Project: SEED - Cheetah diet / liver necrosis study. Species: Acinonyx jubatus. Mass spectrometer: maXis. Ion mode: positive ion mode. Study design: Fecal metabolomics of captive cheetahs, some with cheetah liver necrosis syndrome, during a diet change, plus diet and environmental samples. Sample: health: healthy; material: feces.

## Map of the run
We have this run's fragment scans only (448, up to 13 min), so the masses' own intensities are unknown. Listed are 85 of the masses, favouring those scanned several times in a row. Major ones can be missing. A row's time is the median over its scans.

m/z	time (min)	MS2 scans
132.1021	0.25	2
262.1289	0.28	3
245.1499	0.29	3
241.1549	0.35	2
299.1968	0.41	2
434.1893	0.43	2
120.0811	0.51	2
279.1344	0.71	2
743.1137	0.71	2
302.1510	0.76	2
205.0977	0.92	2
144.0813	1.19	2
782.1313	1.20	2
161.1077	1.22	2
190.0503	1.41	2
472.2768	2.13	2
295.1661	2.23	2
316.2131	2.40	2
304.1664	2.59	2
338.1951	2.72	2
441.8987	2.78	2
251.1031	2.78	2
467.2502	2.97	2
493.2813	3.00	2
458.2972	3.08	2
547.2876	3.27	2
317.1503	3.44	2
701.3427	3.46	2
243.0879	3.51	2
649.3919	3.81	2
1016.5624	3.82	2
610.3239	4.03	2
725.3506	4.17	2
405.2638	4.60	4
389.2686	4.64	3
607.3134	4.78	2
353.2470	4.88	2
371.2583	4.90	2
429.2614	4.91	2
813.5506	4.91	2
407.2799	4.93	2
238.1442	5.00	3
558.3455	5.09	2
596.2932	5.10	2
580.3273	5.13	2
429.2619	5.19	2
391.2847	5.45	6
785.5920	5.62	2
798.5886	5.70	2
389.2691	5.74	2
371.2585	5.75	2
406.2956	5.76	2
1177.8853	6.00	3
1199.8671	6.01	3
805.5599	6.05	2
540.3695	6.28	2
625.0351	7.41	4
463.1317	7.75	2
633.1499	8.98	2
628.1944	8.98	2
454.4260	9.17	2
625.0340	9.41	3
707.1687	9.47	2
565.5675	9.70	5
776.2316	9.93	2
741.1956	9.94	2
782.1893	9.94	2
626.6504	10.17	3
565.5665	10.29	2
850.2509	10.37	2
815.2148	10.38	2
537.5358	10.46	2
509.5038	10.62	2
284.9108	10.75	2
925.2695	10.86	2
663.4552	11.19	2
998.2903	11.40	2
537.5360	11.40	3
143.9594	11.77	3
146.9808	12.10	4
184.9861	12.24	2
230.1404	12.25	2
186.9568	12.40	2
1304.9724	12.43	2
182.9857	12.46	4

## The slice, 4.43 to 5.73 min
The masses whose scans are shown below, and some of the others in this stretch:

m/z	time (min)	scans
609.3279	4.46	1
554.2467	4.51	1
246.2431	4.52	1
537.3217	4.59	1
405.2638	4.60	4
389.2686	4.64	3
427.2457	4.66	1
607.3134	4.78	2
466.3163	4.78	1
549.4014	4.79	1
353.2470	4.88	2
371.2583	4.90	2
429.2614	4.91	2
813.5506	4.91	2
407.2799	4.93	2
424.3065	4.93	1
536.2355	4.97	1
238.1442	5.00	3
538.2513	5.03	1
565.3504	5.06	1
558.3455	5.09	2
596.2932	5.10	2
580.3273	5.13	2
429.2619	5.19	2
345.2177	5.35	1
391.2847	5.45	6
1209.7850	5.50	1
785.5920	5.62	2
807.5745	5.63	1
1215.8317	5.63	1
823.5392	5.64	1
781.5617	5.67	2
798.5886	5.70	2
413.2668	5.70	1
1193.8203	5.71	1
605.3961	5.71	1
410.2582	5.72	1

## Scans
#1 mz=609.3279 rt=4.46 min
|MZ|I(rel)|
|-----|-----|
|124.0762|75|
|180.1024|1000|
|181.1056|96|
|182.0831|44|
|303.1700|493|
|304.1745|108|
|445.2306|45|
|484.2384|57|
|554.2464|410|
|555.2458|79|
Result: Ion C33H45N4O7+, likely [M+H]+ of C33H44N4O7; structure open. Likely class: Tetrapyrroles and derivatives.
Peak assignments:
m/z 124.0762 C7H10NO+
m/z 180.1024 C10H14NO2+
m/z 303.1700 C17H23N2O3+

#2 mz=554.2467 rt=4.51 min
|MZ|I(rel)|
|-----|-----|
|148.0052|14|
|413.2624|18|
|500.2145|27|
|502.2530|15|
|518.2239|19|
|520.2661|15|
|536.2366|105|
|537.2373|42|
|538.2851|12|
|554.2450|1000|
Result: Precursor loses H2O to 536.2366, 3 H2O to 500.2145. Formula: undetermined. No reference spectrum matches.

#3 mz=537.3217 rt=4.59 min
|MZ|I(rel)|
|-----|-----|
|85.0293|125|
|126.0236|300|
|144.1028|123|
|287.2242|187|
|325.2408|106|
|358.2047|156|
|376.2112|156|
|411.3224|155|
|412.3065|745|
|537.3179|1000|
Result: Fragments with one fitting formula: 144.1028 C7H14NO2+, 85.0293 C4H5O2+. Formula: undetermined. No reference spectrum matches.

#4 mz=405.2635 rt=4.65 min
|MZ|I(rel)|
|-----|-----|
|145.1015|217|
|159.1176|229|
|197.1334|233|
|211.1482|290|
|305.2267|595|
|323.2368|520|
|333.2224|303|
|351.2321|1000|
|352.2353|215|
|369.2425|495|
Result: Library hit: 3a-7,12-diketo-cholanic-acid; C24H36O5; [M+H]+; C12CCC(C(C)CCC(=O)O)C1(C)C(=O)CC1C2C(=O)CC2CC(O)CCC21C. Class: Lipids and lipid-like molecules > Steroids and steroid derivatives.
Peak assignments:
m/z 145.1015 C11H13+
m/z 159.1176 C12H15+
m/z 197.1334 C15H17+
m/z 211.1482 C16H19+
m/z 305.2267 C23H29+
m/z 323.2368 C23H31O+
m/z 333.2224 C24H29O+
m/z 351.2321 C24H31O2+ (loss of 3 H2O)
m/z 369.2425 C24H33O3+ (loss of 2 H2O)

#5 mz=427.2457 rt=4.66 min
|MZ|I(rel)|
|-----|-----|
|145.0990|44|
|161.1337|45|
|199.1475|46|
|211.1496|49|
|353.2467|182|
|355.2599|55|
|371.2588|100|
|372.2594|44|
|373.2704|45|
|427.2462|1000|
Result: Appears at about the same time as scan 4, and the two masses fit one molecule, C24H36O5, as [M+H]+ there and [M+Na]+ here. So this ion is probably C24H36NaO5+.
Peak assignments:
m/z 161.1337 C12H17+
m/z 353.2467 C22H34NaO2+ (loss of C2H2O3)
m/z 355.2599 C22H36NaO2+ (loss of C2O3)
m/z 427.2462 C24H36NaO5+ precursor

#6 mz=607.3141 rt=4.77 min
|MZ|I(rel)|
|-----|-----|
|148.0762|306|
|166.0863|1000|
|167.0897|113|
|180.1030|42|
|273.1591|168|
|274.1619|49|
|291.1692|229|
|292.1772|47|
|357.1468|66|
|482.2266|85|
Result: Ion C33H43N4O7+, likely [M+H]+ of C33H42N4O7; structure open. Likely class: Tetrapyrroles and derivatives.
Peak assignments:
m/z 148.0762 C9H10NO+
m/z 166.0863 C9H12NO2+
m/z 180.1030 C10H14NO2+
m/z 273.1591 C16H21N2O2+
m/z 292.1772 C13H26NO6+
m/z 357.1468 C19H21N2O5+

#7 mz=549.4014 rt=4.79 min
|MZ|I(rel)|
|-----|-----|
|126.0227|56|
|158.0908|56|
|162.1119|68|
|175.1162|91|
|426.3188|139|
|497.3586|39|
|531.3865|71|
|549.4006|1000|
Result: Best ion formula, uncertain: C30H53N4O5+. A better scan would help confirm this.

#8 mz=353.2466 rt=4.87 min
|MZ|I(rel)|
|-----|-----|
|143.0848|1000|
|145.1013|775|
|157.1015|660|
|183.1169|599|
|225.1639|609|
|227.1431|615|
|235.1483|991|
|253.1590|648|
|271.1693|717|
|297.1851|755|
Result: Composition C24H33O2+; not identified further. Likely class: Steroids and steroid derivatives. May be an in-source fragment.
Peak assignments:
m/z 145.1013 C11H13+
m/z 157.1015 C12H13+
m/z 183.1169 C14H15+
m/z 225.1639 C17H21+
m/z 227.1431 C16H19O+
m/z 235.1483 C18H19+
m/z 253.1590 C18H21O+
m/z 271.1693 C18H23O2+ (loss of C6H10)
m/z 297.1851 C20H25O2+ (loss of C4H8)

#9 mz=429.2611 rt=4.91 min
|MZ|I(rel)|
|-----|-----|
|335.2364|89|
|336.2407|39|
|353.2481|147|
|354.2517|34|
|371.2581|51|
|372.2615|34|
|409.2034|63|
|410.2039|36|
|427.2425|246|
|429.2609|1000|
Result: Composition C24H38NaO5+; not identified further.

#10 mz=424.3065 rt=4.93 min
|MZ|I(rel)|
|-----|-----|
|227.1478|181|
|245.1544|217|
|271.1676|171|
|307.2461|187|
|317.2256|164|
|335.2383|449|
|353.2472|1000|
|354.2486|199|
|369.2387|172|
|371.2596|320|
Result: Tentatively 7-Ketodeoxycholic acid, CC(CCC(=O)O)C1CCC2C3C(=O)CC4CC(O)CCC4(C)C3CC(O)C12C (C24H38O5, [M+NH4]+). Likely class: Steroids and steroid derivatives.
Peak assignments:
m/z 335.2383 C24H31O+
m/z 353.2472 C24H33O2+
m/z 371.2596 C24H35O3+ (loss of 2 H2O + NH3)
Chance of each structure for C24H38O5 [M+NH4]+:
7-Ketodeoxycholic acid, CC(CCC(=O)O)C1CCC2C3C(=O)CC4CC(O)CCC4(C)C3CC(O)C12C, p=0.63
other, p=0.37

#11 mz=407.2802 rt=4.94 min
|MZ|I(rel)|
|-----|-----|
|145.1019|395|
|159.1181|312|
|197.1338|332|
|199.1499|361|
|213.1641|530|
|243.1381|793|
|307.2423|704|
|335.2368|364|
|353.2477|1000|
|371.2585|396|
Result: Appears at about the same time as scan 10, and the two masses fit one molecule, C24H38O5, as [M+NH4]+ there and [M+H]+ here. Going by this scan only: 3-alpha-7-beta-12-keto, C24H38O5, [M+H]+, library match (level 2). SMILES CC(CCC(=O)O)C1CCC2C3C(O)CC4CC(O)CCC4(C)C3CC(=O)C12C. Compound class: Lipids and lipid-like molecules > Steroids and steroid derivatives.
Peak assignments:
m/z 145.1019 C11H13+
m/z 159.1181 C12H15+
m/z 197.1338 C15H17+
m/z 213.1641 C16H21+
m/z 307.2423 C23H31+
m/z 335.2368 C24H31O+
m/z 353.2477 C24H33O2+ (loss of 3 H2O)
m/z 371.2585 C24H35O3+ (loss of 2 H2O)

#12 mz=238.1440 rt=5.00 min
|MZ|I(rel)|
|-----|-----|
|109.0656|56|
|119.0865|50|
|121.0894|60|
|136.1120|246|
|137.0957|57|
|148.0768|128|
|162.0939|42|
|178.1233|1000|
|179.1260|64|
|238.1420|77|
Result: Ion C13H20NO3+, likely [M+H]+ of C13H19NO3; structure open.
Peak assignments:
m/z 109.0656 C7H9O+
m/z 119.0865 C9H11+
m/z 136.1120 C9H14N+
m/z 137.0957 C9H13O+
m/z 148.0768 C9H10NO+ (loss of C4H10O2)
m/z 178.1233 C11H16NO+ (loss of C2H4O2)
m/z 238.1420 C13H20NO3+ precursor

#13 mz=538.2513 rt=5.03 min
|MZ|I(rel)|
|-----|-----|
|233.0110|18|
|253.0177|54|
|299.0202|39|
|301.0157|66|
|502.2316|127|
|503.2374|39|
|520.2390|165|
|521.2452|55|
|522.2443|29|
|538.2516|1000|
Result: Best ion formula, uncertain: C30H34F2N3O4+. A better scan would help confirm this.

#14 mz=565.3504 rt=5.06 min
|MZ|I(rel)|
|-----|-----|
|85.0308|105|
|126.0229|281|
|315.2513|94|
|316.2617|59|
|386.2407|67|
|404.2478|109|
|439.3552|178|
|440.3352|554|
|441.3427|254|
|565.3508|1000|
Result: Ion C27H53N2O8S+, likely [M+H]+ of C27H52N2O8S; structure open. Likely class: Fatty Acyls.
Peak assignments:
m/z 126.0229 C2H8NO3S+
m/z 386.2407 C19H34N2O6+•
m/z 404.2478 C20H38NO5S+
m/z 439.3552 C25H47N2O4+
m/z 441.3427 C26H49O3S+
m/z 565.3508 C27H53N2O8S+ precursor
Chance of each structure for C27H52N2O8S [M+H]+:
C[N+](C)(C)CC(CC(=O)[O-])OC(=O)CCCCCCCCCCCCCCCCC(=O)NCCS(=O)(=O)O (in silico), p=0.22
other, p=0.78

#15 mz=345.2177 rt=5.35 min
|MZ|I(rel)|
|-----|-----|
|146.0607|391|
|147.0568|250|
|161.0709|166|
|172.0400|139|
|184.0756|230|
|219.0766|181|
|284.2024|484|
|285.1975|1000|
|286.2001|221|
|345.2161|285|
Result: Ion C20H29N2O3+, likely [M+H]+ of C20H28N2O3; structure open.
Peak assignments:
m/z 146.0607 C9H8NO+
m/z 161.0709 C9H9N2O+
m/z 172.0400 C10H6NO2+
m/z 184.0756 C12H10NO+
m/z 219.0766 C11H11N2O3+
m/z 284.2024 C19H26NO+ (loss of CH3NO2)
m/z 285.1975 C18H25N2O+ (loss of C2H4O2)
m/z 345.2161 C20H29N2O3+ precursor

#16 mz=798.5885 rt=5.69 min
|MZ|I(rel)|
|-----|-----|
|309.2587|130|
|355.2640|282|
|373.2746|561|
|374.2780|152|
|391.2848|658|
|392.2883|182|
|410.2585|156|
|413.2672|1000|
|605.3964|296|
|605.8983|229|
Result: Composition C48H80NO8+; not identified further. This ion alone may not settle the call.

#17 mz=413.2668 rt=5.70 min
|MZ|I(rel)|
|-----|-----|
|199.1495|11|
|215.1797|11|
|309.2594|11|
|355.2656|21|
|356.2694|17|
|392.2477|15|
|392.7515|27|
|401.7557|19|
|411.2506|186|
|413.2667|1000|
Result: Composition C24H38NaO4+; not identified further.

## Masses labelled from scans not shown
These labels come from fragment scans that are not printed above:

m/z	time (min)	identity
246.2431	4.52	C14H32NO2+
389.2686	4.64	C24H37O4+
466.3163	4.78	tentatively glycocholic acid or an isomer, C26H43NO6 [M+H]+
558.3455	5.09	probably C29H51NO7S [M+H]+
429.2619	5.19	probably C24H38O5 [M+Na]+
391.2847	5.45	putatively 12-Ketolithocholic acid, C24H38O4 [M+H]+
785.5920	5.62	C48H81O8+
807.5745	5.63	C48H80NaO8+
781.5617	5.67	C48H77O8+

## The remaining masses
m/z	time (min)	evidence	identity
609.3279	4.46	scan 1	probably C33H44N4O7 [M+H]+
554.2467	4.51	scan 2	unknown
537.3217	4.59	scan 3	unknown
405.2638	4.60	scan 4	putatively 3a-7,12-diketo-cholanic-acid, C24H36O5 [M+H]+
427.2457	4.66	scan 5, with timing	probably [M+Na]+ of the molecule that gives 405.2638 (putatively 3a-7,12-diketo-cholanic-acid)
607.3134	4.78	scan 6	probably C33H42N4O7 [M+H]+
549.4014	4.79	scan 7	tentatively C30H53N4O5+
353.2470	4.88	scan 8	C24H33O2+
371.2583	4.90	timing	probably [M+H-2H2O]+ of the molecule that gives 407.2799 (putatively 3-alpha-7-beta-12-keto)
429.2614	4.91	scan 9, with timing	probably [M+Na]+ of the molecule that gives 407.2799 (putatively 3-alpha-7-beta-12-keto)
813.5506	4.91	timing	probably [2M+H]+ of the molecule that gives 407.2799 (putatively 3-alpha-7-beta-12-keto)
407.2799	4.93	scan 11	putatively 3-alpha-7-beta-12-keto, C24H38O5 [M+H]+
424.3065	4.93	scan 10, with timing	tentatively 7-Ketodeoxycholic acid, C24H38O5 [M+NH4]+, though it may just be [M+NH4]+ of the molecule that gives 407.2799 (putatively 3-alpha-7-beta-12-keto)
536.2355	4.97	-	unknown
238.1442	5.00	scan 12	probably C13H19NO3 [M+H]+
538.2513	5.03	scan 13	tentatively C30H34F2N3O4+
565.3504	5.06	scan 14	probably C27H52N2O8S [M+H]+
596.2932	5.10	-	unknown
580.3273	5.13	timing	probably [M+Na]+ of the molecule that gives 558.3455 (C29H51NO7S)
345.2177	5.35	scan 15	probably C20H28N2O3 [M+H]+
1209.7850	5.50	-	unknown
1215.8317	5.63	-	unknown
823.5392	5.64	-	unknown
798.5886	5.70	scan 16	probably C48H80NO8+
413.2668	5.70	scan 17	probably C24H38NaO4+
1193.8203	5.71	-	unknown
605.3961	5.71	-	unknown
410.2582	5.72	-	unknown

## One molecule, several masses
- At 4.60 min, 2 masses probably come from one molecule, putatively 3a-7,12-diketo-cholanic-acid (C24H36O5): 405.2638 [M+H]+ and 427.2457 [M+Na]+.
- At 4.93 min, 4 masses probably come from one molecule, putatively 3-alpha-7-beta-12-keto (C24H38O5): 407.2799 [M+H]+, 429.2614 [M+Na]+, 371.2583 [M+H-2H2O]+ and 813.5506 [2M+H]+.
- At 5.09 min, 2 masses probably come from one molecule, C29H51NO7S: 558.3455 [M+H]+ and 580.3273 [M+Na]+.